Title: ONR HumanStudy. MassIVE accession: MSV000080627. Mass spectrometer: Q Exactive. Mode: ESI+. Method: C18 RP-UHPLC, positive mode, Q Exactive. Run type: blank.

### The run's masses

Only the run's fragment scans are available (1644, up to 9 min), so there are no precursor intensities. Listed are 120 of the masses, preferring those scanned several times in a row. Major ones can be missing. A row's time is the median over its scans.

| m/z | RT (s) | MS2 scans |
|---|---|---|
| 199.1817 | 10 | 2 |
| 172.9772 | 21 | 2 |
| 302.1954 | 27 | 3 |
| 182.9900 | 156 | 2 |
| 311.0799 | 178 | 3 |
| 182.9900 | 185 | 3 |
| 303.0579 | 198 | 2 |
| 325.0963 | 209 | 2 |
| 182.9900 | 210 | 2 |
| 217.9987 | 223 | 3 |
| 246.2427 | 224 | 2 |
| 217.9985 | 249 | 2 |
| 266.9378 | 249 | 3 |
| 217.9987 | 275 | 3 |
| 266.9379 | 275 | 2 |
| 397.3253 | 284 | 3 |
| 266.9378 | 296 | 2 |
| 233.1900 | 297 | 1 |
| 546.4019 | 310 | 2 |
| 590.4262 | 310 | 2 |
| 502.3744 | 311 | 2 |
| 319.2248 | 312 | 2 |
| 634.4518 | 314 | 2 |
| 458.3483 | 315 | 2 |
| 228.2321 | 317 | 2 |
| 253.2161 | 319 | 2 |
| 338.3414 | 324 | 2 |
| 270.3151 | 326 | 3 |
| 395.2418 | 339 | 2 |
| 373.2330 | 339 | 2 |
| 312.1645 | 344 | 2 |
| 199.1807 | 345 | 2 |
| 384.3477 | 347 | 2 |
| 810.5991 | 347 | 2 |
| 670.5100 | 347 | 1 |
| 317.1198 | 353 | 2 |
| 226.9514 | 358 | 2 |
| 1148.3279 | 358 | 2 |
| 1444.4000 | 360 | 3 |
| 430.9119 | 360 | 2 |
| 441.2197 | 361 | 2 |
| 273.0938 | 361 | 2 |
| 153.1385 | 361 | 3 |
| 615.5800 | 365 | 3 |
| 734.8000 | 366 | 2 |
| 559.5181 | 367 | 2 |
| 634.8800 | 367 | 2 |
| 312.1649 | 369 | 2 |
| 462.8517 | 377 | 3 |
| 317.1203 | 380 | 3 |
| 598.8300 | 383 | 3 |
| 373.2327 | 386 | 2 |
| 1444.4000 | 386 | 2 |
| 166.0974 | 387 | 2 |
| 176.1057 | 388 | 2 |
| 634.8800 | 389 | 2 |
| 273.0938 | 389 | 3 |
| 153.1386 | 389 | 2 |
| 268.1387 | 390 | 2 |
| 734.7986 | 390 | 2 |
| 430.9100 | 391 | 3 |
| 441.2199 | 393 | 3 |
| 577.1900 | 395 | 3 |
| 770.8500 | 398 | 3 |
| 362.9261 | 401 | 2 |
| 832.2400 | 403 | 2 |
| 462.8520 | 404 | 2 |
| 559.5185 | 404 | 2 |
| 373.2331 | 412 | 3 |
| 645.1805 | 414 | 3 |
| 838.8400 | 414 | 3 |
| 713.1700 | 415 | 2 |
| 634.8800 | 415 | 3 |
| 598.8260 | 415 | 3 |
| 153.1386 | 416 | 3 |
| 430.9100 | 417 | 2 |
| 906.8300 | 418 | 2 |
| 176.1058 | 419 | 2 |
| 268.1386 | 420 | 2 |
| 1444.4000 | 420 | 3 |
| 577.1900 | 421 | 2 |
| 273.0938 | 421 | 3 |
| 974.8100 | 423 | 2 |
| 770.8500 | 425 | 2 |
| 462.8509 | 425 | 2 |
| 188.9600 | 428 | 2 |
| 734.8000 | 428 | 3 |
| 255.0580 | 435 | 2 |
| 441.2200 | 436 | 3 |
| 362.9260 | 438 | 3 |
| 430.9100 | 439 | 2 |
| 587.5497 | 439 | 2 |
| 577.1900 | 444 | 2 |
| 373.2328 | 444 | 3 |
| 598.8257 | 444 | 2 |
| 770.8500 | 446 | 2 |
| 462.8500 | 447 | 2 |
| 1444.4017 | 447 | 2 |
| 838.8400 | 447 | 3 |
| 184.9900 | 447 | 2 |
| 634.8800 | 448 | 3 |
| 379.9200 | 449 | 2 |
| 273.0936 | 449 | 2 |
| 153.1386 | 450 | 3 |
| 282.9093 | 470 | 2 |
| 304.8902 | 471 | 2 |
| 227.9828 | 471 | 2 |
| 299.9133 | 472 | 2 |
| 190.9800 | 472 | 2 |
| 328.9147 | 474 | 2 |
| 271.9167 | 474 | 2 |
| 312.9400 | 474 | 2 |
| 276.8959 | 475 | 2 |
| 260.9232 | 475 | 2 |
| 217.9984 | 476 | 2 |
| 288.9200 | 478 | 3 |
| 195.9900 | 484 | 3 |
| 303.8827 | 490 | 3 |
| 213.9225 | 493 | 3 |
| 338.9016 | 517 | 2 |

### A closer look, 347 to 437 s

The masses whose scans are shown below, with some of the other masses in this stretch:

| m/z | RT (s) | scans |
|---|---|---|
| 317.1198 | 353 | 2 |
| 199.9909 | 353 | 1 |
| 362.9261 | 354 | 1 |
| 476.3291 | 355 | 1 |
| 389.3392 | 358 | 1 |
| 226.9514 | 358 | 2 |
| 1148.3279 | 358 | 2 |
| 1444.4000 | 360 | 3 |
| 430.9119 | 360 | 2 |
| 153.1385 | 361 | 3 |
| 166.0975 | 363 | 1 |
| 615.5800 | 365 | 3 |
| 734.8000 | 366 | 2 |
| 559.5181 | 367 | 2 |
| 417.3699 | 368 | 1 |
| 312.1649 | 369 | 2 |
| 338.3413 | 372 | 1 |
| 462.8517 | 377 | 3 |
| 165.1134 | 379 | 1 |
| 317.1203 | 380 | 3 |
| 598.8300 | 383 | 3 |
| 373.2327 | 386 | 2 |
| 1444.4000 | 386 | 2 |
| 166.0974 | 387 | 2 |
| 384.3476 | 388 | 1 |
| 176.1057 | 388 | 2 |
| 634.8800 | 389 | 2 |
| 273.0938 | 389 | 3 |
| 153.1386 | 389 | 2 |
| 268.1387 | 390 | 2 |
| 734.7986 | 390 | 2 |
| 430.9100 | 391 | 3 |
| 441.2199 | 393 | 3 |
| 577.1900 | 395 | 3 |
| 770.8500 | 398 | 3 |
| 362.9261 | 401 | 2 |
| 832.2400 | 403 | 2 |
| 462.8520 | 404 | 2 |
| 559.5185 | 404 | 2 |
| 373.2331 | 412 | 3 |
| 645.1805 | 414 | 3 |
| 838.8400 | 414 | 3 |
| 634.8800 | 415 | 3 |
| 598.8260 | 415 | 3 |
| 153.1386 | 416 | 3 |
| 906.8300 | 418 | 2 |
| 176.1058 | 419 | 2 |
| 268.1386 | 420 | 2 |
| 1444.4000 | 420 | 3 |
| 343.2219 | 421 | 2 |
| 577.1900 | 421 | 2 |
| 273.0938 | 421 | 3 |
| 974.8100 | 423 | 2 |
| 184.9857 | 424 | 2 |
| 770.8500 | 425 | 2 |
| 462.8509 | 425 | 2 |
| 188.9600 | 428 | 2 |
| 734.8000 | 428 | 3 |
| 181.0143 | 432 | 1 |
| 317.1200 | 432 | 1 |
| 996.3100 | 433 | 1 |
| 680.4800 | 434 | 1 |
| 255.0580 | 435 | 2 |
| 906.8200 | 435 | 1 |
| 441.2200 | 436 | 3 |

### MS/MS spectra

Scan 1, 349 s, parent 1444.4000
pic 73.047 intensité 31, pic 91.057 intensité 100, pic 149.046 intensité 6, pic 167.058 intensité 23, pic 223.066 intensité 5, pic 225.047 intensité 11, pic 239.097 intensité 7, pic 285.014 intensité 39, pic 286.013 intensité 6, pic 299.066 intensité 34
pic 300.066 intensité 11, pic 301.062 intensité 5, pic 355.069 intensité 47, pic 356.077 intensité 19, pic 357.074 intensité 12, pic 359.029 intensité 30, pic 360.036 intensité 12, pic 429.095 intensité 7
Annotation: Reads as siloxane background ion.

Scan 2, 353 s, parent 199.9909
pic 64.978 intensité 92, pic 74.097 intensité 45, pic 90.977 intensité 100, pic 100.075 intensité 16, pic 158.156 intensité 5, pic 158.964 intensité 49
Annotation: Reads as inorganic or metal-containing ion.

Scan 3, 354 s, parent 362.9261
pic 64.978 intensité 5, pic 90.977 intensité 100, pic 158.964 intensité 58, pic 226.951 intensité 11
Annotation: Reads as salt cluster ion.

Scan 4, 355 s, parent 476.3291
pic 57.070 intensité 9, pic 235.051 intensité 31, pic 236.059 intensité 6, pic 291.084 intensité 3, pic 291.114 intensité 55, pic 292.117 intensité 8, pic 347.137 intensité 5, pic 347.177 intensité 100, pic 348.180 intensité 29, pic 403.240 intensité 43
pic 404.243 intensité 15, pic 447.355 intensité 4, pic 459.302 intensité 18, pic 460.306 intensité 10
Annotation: [M+NH4]+ of C28H43O3P; best candidate, uncertain: bis(2,4-ditert-butylphenyl) hydrogen phosphite, CC(C)(C)c1ccc(OP(O)Oc2ccc(C(C)(C)C)cc2C(C)(C)C)c(C(C)(C)C)c1.
Peaks:
- 57.070 C4H9+
- 235.051 C12H12O3P+
- 291.114 C16H20O3P+
- 347.177 C20H28O3P+
- 403.240 C24H36O3P+
- 459.302 C28H44O3P+
Chance of each structure for C28H43O3P [M+NH4]+:
- bis(2,4-ditert-butylphenyl) hydrogen phosphite, CC(C)(C)c1ccc(OP(O)Oc2ccc(C(C)(C)C)cc2C(C)(C)C)c(C(C)(C)C)c1 (0.59)
- none of these (0.41)

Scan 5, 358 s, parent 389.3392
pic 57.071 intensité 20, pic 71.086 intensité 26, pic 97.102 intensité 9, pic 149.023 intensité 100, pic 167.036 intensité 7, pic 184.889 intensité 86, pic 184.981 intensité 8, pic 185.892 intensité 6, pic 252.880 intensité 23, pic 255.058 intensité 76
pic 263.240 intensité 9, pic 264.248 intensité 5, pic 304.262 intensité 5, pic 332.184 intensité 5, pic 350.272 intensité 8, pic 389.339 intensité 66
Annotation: No confident match or formula.

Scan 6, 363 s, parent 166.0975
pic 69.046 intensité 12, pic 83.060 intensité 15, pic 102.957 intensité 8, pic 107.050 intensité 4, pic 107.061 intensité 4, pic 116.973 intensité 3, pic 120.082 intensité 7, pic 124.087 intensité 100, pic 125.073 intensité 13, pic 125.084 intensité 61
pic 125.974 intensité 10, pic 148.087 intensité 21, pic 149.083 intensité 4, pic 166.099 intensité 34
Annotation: C8H12N3O+; most likely C8H11N3O as [M+H]+. No structure assigned.
Peaks:
- 69.046 C3H5N2+
- 83.060 C4H7N2+
- 107.061 C6H7N2+
- 124.087 C6H10N3+
- 148.087 C8H10N3+
- 166.099 precursor
Chance of each structure for C8H11N3O [M+H]+:
- N-(2,5-dimethylpyrimidin-4-yl)acetamide, CC(=O)Nc1nc(C)ncc1C (in silico) (0.09)
- CC(=O)Nc1cnc(C)nc1C (in silico) (0.04)
- CC(=O)Nc1nc(C)cnc1C (in silico) (0.04)
- none of these (0.83)

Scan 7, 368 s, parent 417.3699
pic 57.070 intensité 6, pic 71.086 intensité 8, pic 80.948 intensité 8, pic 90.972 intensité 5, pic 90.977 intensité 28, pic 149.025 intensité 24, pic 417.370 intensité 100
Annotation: No confident match or formula.

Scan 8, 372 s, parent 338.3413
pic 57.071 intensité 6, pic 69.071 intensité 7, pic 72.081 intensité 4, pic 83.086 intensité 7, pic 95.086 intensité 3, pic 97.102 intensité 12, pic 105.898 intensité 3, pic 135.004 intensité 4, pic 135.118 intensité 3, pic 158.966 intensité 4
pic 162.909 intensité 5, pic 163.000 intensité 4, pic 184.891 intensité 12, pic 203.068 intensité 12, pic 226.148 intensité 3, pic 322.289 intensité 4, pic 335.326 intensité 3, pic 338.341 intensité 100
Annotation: The ion is C22H44NO+. This scan alone may not settle the call.

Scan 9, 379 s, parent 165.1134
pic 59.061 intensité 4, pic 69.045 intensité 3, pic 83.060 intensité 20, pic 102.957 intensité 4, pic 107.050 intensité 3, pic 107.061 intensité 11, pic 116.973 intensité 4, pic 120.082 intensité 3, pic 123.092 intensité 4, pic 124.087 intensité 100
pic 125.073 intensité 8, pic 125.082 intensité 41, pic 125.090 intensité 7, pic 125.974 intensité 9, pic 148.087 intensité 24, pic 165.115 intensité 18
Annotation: The ion is C8H13N4+.
Peaks:
- 83.060 C4H7N2+
- 107.061 C6H7N2+
- 124.087 C6H10N3+
- 125.082 C5H9N4+
- 148.087 C8H10N3+
- 165.115 precursor

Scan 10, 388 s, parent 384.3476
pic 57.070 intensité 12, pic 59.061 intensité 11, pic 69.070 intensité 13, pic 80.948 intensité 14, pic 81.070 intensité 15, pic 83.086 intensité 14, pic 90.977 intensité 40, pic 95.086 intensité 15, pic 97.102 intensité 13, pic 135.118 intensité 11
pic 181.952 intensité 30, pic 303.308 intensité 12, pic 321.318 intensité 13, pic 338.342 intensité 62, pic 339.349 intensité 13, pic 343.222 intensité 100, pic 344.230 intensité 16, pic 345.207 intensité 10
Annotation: Tentative composition C23H46NO3+. Some main peaks are unassigned, so the spectrum may be mixed.

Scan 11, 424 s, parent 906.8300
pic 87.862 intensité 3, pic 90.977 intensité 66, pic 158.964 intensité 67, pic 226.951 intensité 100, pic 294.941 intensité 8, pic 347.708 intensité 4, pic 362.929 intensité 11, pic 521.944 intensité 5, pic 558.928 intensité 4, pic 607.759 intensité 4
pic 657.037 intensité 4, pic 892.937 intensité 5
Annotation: Reads as salt cluster ion. This scan alone may not settle the call.

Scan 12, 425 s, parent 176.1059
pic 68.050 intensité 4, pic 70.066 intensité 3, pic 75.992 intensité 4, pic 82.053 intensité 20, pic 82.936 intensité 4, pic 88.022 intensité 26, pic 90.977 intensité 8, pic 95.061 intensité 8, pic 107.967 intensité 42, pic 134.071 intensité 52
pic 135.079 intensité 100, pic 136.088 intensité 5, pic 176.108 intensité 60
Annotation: Tentative composition C11H14NO+.
Peaks:
- 68.050 C4H6N+
- 135.079 C9H11O+
- 176.108 precursor

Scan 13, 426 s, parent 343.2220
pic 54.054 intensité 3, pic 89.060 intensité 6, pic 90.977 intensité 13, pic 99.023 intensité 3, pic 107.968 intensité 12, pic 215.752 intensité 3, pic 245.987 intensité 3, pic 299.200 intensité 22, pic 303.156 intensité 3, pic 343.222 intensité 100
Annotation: Tentative composition C20H32NaO3+. This scan alone may not settle the call.

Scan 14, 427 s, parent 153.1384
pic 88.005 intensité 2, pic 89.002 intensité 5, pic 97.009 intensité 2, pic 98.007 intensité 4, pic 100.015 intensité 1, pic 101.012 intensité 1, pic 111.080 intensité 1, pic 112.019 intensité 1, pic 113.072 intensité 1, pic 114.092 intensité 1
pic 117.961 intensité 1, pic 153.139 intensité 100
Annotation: Tentative composition C9H17N2+. Another ion of the same compound would help confirm this.

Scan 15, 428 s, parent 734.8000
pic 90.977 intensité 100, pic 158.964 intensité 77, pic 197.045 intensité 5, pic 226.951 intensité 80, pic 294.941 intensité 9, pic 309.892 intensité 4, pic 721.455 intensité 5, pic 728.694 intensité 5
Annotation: Likely salt cluster ion: C8H4O10Cl2F12Na6K+.

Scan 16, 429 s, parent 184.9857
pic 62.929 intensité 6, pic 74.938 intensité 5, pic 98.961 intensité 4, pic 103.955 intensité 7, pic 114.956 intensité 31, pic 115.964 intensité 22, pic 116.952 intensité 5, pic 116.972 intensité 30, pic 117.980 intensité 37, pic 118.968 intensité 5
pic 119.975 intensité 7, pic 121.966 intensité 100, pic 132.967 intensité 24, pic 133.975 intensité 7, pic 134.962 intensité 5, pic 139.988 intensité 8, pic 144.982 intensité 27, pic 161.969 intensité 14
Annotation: Reads as inorganic or metal-containing ion.

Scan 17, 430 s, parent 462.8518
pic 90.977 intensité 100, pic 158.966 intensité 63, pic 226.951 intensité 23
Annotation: Likely salt cluster ion: C4H8O10Cl2Na6K+.

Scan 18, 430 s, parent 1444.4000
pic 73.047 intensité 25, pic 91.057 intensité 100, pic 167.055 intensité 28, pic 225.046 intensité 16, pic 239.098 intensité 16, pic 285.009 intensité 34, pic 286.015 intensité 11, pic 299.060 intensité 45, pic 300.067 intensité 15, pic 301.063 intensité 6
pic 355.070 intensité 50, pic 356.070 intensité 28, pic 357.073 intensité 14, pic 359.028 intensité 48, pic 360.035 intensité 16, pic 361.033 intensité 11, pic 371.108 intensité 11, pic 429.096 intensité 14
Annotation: Reads as siloxane background ion.

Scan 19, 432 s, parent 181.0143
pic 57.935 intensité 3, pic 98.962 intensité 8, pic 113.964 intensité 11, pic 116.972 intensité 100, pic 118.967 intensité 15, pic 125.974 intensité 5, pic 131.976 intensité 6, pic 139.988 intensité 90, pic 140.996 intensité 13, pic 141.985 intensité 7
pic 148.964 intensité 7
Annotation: Reads as inorganic or metal-containing ion.

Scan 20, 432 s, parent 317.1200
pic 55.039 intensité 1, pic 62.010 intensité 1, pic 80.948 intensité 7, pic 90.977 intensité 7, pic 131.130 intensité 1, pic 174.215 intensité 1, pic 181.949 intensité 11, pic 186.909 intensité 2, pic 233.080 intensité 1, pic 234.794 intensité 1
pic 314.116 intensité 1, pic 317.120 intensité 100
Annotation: Tentative composition C12H22NaO8+. Another ion of the same compound would help confirm this.

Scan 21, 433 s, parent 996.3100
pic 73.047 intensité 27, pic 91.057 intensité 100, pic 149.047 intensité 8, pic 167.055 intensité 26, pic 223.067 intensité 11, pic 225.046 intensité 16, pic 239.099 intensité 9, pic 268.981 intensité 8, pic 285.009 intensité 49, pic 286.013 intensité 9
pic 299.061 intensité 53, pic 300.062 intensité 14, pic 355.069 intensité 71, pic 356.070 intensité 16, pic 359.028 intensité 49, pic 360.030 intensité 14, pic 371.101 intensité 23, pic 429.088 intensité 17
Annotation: Reads as siloxane background ion.

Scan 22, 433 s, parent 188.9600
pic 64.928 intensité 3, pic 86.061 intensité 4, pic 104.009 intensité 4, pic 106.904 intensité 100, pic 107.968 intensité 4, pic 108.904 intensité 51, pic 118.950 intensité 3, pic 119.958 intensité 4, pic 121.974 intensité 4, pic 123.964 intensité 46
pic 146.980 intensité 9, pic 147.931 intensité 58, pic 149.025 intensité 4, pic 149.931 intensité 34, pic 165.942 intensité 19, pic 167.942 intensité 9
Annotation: Reads as inorganic or metal-containing ion.

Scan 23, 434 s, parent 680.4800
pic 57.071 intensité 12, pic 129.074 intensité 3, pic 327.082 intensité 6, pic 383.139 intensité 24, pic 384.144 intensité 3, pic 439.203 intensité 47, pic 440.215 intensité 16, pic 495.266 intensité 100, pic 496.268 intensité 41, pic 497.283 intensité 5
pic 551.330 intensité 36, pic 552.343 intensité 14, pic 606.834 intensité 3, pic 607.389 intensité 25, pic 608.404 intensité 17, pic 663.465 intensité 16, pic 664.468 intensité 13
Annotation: Likely Tris(2,4-di-tert-butylphenyl)phosphate, CC(C)(C)c1ccc(OP(=O)(Oc2ccc(C(C)(C)C)cc2C(C)(C)C)Oc2ccc(C(C)(C)C)cc2C(C)(C)C)c(C(C)(C)C)c1 (C42H63O4P, [M+NH4]+).
Peaks:
- 57.071 C4H9+ from *C(C)(C)C
- 383.139 C22H24O4P+
- 439.203 C26H32O4P+
- 495.266 C30H40O4P+
- 497.283 C30H42O4P+
- 551.330 C34H48O4P+
- 607.389 C38H56O4P+
Chance of each structure for C42H63O4P [M+NH4]+:
- Tris(2,4-di-tert-butylphenyl)phosphate, CC(C)(C)c1ccc(OP(=O)(Oc2ccc(C(C)(C)C)cc2C(C)(C)C)Oc2ccc(C(C)(C)C)cc2C(C)(C)C)c(C(C)(C)C)c1 (0.83)
- none of these (0.17)

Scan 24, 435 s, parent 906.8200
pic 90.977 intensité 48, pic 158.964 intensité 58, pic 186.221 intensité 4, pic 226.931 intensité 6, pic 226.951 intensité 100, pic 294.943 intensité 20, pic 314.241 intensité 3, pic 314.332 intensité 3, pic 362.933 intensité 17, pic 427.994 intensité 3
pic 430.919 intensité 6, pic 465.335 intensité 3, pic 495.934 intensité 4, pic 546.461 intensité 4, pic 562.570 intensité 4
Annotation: Reads as salt cluster ion. This scan alone may not settle the call.

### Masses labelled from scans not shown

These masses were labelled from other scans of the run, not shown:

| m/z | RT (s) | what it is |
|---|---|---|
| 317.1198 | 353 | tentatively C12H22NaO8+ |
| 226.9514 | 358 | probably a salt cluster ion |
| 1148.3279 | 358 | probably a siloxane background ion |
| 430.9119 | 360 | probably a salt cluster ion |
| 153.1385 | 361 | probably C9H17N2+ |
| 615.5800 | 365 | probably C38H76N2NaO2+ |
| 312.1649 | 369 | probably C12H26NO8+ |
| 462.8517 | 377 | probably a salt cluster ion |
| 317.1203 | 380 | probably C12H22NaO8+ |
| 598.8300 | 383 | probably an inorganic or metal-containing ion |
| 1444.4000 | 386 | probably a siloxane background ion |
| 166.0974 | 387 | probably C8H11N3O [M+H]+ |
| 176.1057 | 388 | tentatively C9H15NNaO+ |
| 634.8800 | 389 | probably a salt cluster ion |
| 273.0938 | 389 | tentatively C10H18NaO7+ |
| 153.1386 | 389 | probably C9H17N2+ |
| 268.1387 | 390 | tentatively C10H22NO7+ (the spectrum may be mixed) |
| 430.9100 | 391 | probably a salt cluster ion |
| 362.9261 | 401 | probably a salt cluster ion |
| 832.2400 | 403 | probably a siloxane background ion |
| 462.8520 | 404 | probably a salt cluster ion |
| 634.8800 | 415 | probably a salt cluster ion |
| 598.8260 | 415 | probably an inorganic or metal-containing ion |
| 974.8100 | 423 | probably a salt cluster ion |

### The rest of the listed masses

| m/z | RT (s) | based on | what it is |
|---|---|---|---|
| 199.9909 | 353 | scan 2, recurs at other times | probably an inorganic or metal-containing ion (perhaps background, or a peak's tail) |
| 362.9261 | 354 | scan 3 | probably a salt cluster ion |
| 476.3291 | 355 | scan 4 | tentatively bis(2,4-ditert-butylphenyl) hydrogen phosphite, C28H43O3P [M+NH4]+, usually a lab contaminant |
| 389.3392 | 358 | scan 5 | no label |
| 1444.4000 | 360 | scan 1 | probably a siloxane background ion |
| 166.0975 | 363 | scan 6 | probably C8H11N3O [M+H]+ |
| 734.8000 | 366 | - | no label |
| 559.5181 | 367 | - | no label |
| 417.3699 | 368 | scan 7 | no label |
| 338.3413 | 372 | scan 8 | probably C22H44NO+ |
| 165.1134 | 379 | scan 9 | C8H13N4+ |
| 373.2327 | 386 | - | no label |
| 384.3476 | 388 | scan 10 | tentatively C23H46NO3+ (the spectrum may be mixed) |
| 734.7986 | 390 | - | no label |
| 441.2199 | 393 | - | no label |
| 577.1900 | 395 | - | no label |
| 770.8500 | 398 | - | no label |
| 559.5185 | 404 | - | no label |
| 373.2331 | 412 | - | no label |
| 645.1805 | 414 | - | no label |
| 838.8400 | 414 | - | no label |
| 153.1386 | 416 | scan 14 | tentatively C9H17N2+ |
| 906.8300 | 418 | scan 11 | probably a salt cluster ion |
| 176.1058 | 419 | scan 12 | tentatively C11H14NO+ |
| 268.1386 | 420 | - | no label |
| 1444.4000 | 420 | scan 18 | probably a siloxane background ion |
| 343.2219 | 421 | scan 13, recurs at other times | tentatively C20H32NaO3+ (perhaps background, or a peak's tail) |
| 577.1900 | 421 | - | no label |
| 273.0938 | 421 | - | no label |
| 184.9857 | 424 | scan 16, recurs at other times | probably an inorganic or metal-containing ion (perhaps background, or a peak's tail) |
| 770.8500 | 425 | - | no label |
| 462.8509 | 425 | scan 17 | probably a salt cluster ion |
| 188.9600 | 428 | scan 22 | probably an inorganic or metal-containing ion |
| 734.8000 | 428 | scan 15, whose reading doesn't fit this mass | no label |
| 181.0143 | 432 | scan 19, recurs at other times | probably an inorganic or metal-containing ion (perhaps background, or a peak's tail) |
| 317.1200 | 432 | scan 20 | tentatively C12H22NaO8+ |
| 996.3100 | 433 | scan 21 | probably a siloxane background ion |
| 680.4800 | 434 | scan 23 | likely Tris(2,4-di-tert-butylphenyl)phosphate, C42H63O4P [M+NH4]+, usually a lab contaminant |
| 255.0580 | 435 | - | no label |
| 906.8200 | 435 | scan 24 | probably a salt cluster ion |
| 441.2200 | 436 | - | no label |